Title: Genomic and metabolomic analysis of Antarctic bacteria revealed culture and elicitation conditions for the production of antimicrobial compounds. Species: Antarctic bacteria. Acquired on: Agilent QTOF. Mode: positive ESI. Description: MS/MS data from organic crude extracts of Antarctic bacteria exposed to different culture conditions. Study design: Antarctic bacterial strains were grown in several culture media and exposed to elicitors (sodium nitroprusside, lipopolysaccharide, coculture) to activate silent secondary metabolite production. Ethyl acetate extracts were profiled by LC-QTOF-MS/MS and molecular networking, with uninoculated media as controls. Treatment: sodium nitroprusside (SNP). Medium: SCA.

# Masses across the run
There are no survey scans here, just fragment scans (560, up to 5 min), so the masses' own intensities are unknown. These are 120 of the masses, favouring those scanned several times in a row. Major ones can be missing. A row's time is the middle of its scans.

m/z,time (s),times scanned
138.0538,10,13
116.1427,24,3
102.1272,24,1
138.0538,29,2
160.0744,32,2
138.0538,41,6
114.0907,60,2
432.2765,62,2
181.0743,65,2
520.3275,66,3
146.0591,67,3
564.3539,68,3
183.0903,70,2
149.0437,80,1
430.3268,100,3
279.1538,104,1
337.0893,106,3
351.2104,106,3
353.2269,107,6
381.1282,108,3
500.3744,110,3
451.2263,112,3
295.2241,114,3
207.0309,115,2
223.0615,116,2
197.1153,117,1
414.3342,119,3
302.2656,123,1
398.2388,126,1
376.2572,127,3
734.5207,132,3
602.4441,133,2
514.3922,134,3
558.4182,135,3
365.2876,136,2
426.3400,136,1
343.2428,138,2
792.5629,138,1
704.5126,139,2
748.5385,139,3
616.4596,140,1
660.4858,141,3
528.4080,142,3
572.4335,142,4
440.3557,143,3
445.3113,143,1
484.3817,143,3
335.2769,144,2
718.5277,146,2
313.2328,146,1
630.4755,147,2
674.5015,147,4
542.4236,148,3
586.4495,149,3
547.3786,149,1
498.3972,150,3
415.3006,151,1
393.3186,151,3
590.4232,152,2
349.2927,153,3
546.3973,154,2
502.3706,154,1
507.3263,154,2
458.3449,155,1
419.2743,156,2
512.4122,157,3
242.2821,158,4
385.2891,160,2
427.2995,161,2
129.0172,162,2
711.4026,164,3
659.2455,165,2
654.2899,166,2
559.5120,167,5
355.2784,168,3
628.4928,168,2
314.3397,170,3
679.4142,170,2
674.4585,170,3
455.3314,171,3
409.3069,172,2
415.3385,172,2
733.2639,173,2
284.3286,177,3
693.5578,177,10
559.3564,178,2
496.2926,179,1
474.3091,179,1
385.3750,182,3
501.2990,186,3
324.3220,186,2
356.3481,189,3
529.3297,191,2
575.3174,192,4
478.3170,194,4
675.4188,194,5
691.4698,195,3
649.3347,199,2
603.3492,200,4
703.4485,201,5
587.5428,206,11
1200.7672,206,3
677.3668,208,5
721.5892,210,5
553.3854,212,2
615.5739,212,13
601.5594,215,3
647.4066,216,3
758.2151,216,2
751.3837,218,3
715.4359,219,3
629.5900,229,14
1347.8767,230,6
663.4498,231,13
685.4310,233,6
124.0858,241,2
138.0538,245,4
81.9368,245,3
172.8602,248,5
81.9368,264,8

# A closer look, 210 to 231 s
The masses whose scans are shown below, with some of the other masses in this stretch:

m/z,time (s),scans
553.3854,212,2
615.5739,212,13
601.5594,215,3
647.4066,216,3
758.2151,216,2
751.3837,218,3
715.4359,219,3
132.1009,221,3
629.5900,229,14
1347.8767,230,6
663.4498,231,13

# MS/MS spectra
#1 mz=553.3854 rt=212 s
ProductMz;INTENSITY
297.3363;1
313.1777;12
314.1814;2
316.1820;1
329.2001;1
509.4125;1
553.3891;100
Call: Tentatively vitamin e succinate, Cc1c(C)c2c(c(C)c1OC(=O)CCC(=O)O)CCC(C)(CCCC(C)CCCC(C)CCCC(C)C)O2 or a related isomer (C33H54O5, [M+Na]+). Confidence 0.69.

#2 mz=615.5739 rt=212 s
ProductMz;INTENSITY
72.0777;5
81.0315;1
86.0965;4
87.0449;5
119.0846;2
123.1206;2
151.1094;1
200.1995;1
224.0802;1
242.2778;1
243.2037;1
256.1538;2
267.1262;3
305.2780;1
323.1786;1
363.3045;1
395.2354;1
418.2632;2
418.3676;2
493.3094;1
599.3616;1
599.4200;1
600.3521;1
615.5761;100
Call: Low-mass fragments fit 87.0449 C4H7O2+, 86.0965 C5H12N+. Commonly read as 86.0965 (leucine or isoleucine immonium), though other structures fit.

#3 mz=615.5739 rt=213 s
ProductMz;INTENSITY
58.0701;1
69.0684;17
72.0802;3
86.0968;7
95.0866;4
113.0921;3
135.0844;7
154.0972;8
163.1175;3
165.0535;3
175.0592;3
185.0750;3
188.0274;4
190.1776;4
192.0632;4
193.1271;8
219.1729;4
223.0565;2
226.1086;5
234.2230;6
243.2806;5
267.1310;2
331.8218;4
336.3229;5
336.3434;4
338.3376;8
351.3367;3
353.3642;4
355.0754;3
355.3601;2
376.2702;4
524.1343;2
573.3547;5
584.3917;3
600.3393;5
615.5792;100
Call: Low-mass fragments fit 95.0866 C7H11+, 86.0968 C5H12N+, 72.0802 C4H10N+, 69.0684 C5H9+. Commonly read as 86.0968 (leucine or isoleucine immonium), though other structures fit.

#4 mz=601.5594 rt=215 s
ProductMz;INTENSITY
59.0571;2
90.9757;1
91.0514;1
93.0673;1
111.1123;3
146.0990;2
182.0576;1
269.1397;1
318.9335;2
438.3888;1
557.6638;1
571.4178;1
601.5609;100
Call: Ion formula probably C37H74N2NaO2+. Another ion of the same compound would help confirm this.

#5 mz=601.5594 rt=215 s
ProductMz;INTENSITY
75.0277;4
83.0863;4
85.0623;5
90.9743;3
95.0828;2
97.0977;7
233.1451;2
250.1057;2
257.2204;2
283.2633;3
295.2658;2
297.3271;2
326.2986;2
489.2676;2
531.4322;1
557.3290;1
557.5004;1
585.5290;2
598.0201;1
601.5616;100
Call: Ion formula probably C37H74N2NaO2+. Another ion of the same compound would help confirm this.

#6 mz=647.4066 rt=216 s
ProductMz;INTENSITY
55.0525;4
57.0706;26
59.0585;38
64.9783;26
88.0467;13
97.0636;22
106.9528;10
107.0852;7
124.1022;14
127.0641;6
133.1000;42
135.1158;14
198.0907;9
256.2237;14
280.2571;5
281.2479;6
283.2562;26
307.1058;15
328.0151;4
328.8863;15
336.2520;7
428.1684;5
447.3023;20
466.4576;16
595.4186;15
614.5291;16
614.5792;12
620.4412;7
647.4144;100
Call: Low-mass fragments fit 59.0585 C2H7N2+, 57.0706 C4H9+, 55.0525 C4H7+.

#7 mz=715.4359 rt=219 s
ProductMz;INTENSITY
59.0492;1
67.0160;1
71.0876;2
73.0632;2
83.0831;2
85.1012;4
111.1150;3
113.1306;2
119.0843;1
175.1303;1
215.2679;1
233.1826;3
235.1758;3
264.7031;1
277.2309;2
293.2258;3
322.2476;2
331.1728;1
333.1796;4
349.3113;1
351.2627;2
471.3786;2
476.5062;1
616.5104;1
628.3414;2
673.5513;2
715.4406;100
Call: Low-mass fragments fit 113.1306 C8H17+, 111.1150 C8H15+, 85.1012 C6H13+, 59.0492 C3H7O+.

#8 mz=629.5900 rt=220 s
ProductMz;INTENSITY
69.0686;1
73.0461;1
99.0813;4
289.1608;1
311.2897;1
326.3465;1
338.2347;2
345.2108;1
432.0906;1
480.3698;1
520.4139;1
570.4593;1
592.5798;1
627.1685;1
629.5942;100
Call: Ion formula probably C39H78N2NaO2+. Another ion of the same compound would help confirm this.

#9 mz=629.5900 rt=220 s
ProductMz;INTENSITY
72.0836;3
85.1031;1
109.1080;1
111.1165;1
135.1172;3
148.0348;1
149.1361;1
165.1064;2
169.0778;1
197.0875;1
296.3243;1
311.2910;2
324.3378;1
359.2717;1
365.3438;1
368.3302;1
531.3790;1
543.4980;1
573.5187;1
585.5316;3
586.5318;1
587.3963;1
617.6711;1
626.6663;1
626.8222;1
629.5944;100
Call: Ion formula probably C39H78N2NaO2+. Another ion of the same compound would help confirm this.

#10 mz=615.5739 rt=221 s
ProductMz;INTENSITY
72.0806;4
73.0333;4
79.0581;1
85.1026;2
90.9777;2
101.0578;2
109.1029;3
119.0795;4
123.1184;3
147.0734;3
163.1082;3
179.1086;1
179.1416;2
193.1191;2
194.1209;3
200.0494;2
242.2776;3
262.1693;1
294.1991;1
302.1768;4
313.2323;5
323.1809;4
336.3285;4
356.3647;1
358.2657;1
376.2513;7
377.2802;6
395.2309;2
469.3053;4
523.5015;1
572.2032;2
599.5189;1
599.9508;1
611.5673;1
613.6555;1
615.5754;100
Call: Low-mass fragments fit 119.0795 C4H11N2O2+, 72.0806 C4H10N+.

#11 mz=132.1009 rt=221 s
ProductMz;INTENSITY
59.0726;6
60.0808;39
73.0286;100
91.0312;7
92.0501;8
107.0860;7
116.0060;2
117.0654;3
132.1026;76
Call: Composition C6H14NO2+; not identified further. Confidence 1.00.
Chance of each structure:
(2-hydroxy-3-oxopropyl)-trimethylazanium, C[N+](C)(C)CC(O)C=O as [M]+ 18%
Beta-alanine betaine, C[N+](C)(C)CCC(=O)[O-] as [M+H]+ 14%
none of these 68%
Assigned peaks:
m/z 60.0808 C3H10N+
m/z 73.0286 C3H5O2+
m/z 132.1026 precursor

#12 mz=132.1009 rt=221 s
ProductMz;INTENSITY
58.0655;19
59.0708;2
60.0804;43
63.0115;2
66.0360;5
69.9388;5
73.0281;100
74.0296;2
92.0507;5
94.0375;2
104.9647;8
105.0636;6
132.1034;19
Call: Ion C6H14NO2+, likely [M+H]+ of C6H13NO2; structure open. Confidence 0.75.
Assigned peaks:
m/z 58.0655 C3H8N+
m/z 60.0804 C3H10N+
m/z 73.0281 C3H5O2+

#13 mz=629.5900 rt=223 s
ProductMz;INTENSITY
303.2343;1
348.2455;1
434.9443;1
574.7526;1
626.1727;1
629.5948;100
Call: Ion formula probably C39H78N2NaO2+. Another ion of the same compound would help confirm this.

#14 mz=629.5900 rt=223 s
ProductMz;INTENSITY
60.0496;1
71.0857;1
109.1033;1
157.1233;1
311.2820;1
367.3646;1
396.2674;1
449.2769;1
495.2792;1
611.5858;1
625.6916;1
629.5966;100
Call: Ion formula probably C39H78N2NaO2+. Another ion of the same compound would help confirm this.

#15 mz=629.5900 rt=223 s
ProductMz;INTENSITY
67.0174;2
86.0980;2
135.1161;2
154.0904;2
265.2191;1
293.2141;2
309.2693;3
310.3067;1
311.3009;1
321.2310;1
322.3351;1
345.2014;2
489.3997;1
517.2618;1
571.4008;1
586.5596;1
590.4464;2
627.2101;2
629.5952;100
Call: Ion formula probably C39H78N2NaO2+. Another ion of the same compound would help confirm this.

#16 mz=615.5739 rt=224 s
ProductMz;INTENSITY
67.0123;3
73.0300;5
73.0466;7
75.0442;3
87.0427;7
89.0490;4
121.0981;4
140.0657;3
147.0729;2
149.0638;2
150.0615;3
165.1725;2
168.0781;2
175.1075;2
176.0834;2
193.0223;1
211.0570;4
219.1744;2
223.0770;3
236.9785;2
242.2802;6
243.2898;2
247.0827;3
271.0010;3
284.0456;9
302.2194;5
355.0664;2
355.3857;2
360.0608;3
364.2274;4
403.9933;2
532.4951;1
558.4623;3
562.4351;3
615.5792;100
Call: Low-mass fragments fit 87.0427 C4H7O2+, 75.0442 C3H7O2+.

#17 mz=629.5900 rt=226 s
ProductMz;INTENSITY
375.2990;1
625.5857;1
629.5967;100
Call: Ion C39H78N2NaO2+, likely [M+Na]+ of C39H78N2O2; structure open. Another ion of the same compound would help confirm this. Confidence 0.71.
Assigned peaks:
m/z 375.2990 C21H40N2NaO2+
m/z 629.5967 precursor

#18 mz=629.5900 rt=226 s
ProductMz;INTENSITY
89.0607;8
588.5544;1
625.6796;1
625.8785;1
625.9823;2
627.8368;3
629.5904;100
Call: Ion C39H78N2NaO2+, likely [M+Na]+ of C39H78N2O2; structure open. Another ion of the same compound would help confirm this. Confidence 0.75.

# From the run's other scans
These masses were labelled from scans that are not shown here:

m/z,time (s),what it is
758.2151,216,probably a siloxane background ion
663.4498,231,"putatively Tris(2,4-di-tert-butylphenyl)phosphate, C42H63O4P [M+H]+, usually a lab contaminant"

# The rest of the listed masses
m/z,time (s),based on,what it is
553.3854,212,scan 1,"tentatively vitamin e succinate or an isomer, C33H54O5 [M+Na]+"
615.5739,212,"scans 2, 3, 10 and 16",not assigned
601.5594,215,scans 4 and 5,tentatively C37H74N2NaO2+
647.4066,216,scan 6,not assigned
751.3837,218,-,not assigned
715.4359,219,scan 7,not assigned
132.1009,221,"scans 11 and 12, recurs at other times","probably C6H13NO2 [M+H]+ (perhaps background, or a peak's tail)"
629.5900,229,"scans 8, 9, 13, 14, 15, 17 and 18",probably C39H78N2O2 [M+Na]+
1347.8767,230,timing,"probably [2M+Na]+ of the molecule that gives 663.4498 (putatively Tris(2,4-di-tert-butylphenyl)phosphate), usually a lab contaminant"

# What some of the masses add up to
- At 231 s, 2 masses probably come from one molecule, putatively Tris(2,4-di-tert-butylphenyl)phosphate (C42H63O4P), usually a lab contaminant: 663.4498 [M+H]+ and 1347.8767 [2M+Na]+.